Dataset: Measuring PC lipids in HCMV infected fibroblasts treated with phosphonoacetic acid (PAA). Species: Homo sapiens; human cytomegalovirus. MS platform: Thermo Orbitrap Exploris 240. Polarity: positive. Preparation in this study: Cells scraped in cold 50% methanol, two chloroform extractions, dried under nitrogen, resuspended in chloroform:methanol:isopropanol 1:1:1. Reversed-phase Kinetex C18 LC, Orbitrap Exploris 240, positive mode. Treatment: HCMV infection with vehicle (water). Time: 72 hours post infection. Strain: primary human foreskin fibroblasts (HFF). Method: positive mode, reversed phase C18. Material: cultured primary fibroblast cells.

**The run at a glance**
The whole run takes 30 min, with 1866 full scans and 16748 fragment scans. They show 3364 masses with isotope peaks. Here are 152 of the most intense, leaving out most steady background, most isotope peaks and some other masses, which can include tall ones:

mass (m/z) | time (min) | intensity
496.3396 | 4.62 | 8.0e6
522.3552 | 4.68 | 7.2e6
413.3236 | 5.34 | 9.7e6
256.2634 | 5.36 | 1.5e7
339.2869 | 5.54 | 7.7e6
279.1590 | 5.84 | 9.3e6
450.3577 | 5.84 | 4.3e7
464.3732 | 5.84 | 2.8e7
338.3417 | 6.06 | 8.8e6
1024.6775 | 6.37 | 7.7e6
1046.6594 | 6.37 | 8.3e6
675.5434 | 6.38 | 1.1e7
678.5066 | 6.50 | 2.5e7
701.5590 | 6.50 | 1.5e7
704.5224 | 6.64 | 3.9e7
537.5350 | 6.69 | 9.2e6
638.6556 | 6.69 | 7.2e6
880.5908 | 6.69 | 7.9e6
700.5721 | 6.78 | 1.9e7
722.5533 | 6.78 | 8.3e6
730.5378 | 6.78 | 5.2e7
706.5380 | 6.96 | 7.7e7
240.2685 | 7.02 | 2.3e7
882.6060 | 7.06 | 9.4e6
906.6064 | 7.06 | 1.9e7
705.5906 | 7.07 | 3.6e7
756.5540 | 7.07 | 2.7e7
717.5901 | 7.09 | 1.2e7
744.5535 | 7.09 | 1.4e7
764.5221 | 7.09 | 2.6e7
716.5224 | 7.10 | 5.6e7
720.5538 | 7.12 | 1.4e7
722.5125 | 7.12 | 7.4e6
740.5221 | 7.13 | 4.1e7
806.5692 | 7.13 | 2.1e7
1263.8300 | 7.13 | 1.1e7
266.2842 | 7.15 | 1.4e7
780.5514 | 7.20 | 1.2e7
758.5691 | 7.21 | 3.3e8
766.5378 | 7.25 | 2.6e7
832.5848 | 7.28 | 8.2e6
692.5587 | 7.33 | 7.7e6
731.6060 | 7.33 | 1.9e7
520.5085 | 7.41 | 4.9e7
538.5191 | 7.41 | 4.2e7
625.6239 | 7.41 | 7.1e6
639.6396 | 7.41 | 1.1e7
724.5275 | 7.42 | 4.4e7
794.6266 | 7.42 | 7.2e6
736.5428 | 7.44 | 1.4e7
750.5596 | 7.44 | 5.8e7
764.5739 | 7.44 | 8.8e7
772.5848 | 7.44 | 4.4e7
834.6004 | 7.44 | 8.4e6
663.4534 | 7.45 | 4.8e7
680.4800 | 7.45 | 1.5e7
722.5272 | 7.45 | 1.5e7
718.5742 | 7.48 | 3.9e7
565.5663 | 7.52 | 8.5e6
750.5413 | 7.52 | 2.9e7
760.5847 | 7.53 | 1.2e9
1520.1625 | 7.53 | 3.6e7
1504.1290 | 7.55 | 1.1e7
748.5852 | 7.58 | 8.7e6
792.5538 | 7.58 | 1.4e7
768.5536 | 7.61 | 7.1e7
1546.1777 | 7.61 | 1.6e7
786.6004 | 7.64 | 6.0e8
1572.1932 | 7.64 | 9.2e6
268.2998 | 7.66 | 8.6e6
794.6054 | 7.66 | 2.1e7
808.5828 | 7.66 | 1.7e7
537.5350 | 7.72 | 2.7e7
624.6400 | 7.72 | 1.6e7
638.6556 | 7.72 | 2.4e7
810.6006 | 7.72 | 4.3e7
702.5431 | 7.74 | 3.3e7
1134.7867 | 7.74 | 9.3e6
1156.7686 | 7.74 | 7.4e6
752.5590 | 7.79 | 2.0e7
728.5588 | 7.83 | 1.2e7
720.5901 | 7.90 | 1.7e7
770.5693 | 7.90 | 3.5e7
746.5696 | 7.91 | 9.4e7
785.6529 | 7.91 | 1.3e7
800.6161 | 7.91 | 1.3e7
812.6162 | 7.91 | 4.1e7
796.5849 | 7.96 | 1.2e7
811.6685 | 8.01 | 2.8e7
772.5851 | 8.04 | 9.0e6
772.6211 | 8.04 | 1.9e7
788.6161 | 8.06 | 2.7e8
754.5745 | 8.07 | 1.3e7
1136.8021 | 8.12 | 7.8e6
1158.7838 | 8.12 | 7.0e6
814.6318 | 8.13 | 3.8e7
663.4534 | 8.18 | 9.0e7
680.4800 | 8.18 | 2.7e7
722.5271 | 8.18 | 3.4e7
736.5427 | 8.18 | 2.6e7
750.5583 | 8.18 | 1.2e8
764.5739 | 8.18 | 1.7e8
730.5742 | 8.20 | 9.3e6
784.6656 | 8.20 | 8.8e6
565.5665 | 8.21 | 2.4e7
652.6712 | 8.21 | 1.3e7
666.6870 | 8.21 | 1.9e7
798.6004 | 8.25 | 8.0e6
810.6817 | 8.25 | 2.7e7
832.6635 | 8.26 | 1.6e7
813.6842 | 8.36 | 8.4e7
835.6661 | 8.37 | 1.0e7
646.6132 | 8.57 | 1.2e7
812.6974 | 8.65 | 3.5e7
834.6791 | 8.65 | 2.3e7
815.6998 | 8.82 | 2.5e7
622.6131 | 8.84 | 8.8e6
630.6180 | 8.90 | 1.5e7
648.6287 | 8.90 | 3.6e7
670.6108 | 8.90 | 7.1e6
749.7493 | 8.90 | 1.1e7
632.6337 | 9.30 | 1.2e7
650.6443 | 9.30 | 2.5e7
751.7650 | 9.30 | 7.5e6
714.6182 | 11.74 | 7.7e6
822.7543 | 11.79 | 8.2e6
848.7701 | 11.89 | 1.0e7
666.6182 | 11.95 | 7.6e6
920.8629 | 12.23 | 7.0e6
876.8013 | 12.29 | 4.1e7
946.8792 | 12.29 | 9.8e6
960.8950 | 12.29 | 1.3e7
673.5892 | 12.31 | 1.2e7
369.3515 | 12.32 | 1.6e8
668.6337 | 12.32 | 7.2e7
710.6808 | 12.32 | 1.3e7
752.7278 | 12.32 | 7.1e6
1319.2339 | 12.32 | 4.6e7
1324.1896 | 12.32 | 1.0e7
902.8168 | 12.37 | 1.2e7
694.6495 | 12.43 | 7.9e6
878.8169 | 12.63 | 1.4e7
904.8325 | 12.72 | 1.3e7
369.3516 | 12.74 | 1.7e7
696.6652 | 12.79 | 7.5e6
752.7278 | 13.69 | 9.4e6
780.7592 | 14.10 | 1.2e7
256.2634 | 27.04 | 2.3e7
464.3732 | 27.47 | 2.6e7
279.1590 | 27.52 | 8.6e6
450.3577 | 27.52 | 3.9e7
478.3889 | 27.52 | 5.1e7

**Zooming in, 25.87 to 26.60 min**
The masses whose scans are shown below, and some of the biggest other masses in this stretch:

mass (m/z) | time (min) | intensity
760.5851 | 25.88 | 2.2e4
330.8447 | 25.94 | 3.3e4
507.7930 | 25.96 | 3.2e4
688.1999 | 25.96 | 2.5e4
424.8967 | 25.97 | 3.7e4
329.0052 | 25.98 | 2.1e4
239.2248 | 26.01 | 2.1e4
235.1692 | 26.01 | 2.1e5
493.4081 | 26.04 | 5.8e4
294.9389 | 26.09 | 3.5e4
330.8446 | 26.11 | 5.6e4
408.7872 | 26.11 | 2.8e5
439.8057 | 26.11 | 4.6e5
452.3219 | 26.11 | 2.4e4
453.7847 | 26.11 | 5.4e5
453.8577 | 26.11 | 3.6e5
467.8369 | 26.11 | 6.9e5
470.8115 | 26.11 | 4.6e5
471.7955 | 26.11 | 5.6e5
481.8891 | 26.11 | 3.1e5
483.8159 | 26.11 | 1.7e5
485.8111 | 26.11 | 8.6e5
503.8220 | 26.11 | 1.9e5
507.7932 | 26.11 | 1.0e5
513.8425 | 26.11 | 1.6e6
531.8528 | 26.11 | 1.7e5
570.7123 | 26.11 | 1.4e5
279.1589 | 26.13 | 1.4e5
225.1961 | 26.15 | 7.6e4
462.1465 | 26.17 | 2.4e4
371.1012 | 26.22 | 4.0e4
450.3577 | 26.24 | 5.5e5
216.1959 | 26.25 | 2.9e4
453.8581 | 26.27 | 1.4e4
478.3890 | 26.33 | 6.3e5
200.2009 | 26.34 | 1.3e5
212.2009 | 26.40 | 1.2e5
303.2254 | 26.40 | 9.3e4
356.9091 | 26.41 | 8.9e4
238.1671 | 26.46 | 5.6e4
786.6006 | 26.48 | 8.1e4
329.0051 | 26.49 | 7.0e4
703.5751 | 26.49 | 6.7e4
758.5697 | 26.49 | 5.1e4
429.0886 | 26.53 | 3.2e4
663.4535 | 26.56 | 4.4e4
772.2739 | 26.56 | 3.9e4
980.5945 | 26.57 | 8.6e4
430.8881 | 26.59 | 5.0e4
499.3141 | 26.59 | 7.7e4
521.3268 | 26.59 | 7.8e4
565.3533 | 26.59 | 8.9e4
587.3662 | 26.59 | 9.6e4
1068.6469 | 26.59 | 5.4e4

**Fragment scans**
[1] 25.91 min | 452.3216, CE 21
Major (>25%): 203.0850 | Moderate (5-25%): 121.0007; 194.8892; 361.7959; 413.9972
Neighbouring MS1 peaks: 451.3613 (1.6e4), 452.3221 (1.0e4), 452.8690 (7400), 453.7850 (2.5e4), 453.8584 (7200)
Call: Ranked ion formulas (unconfirmed): C22H46NO8+ 0.25. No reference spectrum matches. The spectrum may be mixed.

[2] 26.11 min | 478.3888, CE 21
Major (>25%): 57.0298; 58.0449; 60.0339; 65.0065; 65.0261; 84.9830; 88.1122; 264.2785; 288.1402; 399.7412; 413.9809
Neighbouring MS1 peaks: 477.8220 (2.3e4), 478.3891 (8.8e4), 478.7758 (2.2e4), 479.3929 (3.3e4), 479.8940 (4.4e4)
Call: Best ion formula, uncertain: C29H52NO4+. This scan alone may not settle the call. Much of the strong signal is not assigned to this ion.

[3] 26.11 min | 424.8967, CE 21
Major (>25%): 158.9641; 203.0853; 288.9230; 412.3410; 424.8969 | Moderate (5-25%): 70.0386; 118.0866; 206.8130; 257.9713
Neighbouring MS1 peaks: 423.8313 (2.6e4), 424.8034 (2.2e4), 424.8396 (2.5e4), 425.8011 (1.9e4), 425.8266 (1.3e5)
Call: Likely inorganic or metal-containing ion. This scan alone may not settle the call.

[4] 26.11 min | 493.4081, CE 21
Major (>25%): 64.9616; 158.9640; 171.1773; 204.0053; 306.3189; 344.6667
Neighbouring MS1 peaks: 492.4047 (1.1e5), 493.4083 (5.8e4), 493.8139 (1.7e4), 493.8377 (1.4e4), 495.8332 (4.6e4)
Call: Best ion formula, uncertain: C30H54NO4+. What was isolated is the M+1 isotope of that ion.

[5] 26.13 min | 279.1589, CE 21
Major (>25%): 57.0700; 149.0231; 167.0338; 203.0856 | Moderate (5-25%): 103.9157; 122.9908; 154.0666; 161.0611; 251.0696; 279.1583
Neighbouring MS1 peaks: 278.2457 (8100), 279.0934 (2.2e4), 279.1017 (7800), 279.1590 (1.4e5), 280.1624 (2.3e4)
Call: Tentatively MEHP, CCCCC(CC)COC(=O)c1ccccc1C(=O)O or a related isomer (C16H22O4, [M+H]+). This scan alone may not settle the call.
Peak formulas, by exact mass: 57.0700: C4H9+; 149.0231: C8H5O3+; 167.0338: C8H7O4+; 279.1583: precursor

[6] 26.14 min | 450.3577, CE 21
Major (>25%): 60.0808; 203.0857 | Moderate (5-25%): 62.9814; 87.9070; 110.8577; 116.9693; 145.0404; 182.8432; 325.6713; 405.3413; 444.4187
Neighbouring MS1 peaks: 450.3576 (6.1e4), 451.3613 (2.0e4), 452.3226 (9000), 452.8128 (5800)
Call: Best ion formula, uncertain: C27H48NO4+.

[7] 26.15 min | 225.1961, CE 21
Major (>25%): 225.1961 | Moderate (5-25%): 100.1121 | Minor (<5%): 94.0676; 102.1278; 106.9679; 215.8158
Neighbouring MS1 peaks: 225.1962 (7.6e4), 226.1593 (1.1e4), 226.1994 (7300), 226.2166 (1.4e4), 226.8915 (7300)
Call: Ion C13H25N2O+, likely [M+H]+ of C13H24N2O; structure open.
Peak formulas, by exact mass: 100.1121: C6H14N+; 102.1278: C6H16N+; 225.1961: precursor
Ranked candidates for C13H24N2O [M+H]+: Dicyclohexylurea, O=C(NC1CCCCC1)NC1CCCCC1: 0.36; other: 0.64

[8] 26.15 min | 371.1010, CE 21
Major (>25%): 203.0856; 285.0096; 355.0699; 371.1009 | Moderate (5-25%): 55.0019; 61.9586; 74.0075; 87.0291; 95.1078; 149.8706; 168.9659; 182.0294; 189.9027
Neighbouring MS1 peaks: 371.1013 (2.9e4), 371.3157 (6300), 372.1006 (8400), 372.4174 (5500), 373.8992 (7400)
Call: Likely siloxane background ion. This scan alone may not settle the call.

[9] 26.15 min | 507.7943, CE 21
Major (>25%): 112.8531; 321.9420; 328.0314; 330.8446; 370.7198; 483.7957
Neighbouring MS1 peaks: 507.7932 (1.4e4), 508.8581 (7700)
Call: Likely inorganic or metal-containing ion.

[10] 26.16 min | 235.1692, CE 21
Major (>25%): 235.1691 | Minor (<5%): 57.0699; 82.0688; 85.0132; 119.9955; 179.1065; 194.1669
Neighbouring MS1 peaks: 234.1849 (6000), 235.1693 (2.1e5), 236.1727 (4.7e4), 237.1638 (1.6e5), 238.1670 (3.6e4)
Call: Best ion formula, uncertain: C15H23O2+.
Peak formulas, by exact mass: 57.0699: C4H9+; 179.1065: C11H15O2+ (C4H8 lost); 235.1691: precursor
Ranked candidates for C15H22O2 [M+H]+: 3,5-Di-tert-butylsalicylaldehyde, CC(C)(C)c1cc(C=O)c(O)c(C(C)(C)C)c1: 0.20; 3,5-Ditert-butyl-4-hydroxybenzaldehyde, CC(C)(C)c1cc(C=O)cc(C(C)(C)C)c1O: 0.09; butan-2-yl 4-tert-butylbenzoate, CCC(C)OC(=O)c1ccc(C(C)(C)C)cc1: 0.04; other: 0.67

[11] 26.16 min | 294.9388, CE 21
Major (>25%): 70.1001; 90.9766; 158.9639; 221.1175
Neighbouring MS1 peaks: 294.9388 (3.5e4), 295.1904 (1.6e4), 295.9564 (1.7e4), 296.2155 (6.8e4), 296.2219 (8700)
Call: Likely salt cluster ion. This scan alone may not settle the call.

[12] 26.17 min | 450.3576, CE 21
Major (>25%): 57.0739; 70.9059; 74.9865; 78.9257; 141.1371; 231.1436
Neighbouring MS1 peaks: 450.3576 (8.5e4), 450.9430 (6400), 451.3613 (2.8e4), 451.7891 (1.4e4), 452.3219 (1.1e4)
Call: Best ion formula, uncertain: C27H48NO4+. This scan alone may not settle the call. Much of the strong signal is not assigned to this ion.

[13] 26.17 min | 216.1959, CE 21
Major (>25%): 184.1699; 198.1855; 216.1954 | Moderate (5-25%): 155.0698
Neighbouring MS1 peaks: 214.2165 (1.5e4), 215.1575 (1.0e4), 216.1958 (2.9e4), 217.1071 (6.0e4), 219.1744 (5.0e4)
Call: Ion C12H26NO2+, likely [M+H]+ of C12H25NO2; structure open.
Peak formulas, by exact mass: 184.1699: C11H22NO+ (CH4O lost); 198.1855: C12H24NO+ (H2O lost); 216.1954: precursor

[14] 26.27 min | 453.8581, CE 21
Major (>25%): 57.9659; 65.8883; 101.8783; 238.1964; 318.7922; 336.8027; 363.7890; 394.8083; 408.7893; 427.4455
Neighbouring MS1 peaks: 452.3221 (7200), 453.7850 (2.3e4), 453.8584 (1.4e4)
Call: Likely inorganic or metal-containing ion. The spectrum may be mixed.

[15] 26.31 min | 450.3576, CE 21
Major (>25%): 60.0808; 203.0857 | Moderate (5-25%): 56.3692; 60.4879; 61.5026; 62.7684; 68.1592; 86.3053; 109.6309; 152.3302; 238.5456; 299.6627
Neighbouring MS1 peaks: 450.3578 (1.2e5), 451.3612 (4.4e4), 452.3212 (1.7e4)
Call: Best ion formula, uncertain: C27H48NO4+.

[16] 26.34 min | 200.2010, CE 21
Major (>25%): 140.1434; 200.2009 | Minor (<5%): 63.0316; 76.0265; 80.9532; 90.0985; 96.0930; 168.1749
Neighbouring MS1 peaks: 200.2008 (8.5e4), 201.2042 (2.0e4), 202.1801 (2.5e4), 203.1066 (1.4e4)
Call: Ion C12H26NO+, likely [M+H]+ of C12H25NO; structure open.
Peak formulas, by exact mass: 140.1434: C9H18N+ (C3H8O lost); 168.1749: C11H22N+ (CH4O lost); 200.2009: precursor

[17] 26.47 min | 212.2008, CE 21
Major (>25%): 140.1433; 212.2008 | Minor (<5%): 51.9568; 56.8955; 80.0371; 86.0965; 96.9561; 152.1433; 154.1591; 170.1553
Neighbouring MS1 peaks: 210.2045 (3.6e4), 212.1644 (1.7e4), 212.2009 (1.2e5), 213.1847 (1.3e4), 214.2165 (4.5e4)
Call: Composition C13H26NO+; not identified further.
Peak formulas, by exact mass: 86.0965: C5H12N+; 140.1433: C9H18N+ (C4H8O lost); 152.1433: C10H18N+ (C3H8O lost); 154.1591: C10H20N+ (C3H6O lost); 212.2008: precursor

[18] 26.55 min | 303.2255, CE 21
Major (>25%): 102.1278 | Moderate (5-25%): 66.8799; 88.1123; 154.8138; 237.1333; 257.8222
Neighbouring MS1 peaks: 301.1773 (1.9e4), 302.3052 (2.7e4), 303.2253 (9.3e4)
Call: No confident formula. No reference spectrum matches.

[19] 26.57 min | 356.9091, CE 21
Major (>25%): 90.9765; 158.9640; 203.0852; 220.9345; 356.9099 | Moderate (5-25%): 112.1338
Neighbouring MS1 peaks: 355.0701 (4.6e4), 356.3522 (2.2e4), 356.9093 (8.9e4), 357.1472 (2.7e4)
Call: Likely inorganic or metal-containing ion.

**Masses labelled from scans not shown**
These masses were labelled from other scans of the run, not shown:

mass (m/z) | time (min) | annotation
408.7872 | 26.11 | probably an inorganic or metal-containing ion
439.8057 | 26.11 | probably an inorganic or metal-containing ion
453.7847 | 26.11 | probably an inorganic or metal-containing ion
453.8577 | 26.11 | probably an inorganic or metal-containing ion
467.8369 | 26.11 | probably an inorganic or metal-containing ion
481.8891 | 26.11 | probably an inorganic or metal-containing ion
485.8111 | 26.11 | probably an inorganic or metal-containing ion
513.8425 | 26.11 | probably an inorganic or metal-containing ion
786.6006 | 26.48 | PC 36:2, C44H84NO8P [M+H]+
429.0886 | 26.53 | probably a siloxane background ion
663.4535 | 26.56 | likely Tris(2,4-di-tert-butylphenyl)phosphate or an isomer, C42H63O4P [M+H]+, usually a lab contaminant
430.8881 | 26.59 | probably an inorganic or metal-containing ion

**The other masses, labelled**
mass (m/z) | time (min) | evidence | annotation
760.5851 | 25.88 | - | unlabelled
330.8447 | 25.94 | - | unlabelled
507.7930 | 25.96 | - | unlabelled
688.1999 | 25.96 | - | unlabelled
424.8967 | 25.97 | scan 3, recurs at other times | probably an inorganic or metal-containing ion (perhaps background, or a peak's tail)
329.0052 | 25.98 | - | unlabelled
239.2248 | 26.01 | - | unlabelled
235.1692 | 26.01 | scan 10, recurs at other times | tentatively C15H23O2+ (perhaps background, or a peak's tail)
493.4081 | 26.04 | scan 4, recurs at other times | perhaps an isotope peak of C30H54NO4+ (perhaps background, or a peak's tail)
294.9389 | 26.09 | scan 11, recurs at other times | probably a salt cluster ion (perhaps background, or a peak's tail)
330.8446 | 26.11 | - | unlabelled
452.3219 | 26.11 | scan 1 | unlabelled
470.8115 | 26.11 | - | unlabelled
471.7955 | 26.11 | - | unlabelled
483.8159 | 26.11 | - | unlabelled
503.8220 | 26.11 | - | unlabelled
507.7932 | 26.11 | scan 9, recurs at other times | probably an inorganic or metal-containing ion (perhaps background, or a peak's tail)
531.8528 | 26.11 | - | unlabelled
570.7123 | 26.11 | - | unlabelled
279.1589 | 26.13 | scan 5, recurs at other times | tentatively MEHP or an isomer, C16H22O4 [M+H]+, usually a lab contaminant (perhaps background, or a peak's tail)
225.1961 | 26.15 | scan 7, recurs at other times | probably C13H24N2O [M+H]+ (perhaps background, or a peak's tail)
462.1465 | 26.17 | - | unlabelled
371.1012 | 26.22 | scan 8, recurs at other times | probably a siloxane background ion (perhaps background, or a peak's tail)
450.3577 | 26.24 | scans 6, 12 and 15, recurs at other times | tentatively C27H48NO4+ (perhaps background, or a peak's tail)
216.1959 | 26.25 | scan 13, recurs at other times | probably C12H25NO2 [M+H]+ (perhaps background, or a peak's tail)
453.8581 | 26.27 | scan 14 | probably an inorganic or metal-containing ion
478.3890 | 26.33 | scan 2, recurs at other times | tentatively C29H52NO4+ (the spectrum may be mixed) (perhaps background, or a peak's tail)
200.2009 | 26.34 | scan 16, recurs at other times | probably C12H25NO [M+H]+ (perhaps background, or a peak's tail)
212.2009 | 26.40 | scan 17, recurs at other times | C13H26NO+ (perhaps background, or a peak's tail)
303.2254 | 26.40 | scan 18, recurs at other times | unlabelled (perhaps background, or a peak's tail)
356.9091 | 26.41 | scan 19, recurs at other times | probably an inorganic or metal-containing ion (perhaps background, or a peak's tail)
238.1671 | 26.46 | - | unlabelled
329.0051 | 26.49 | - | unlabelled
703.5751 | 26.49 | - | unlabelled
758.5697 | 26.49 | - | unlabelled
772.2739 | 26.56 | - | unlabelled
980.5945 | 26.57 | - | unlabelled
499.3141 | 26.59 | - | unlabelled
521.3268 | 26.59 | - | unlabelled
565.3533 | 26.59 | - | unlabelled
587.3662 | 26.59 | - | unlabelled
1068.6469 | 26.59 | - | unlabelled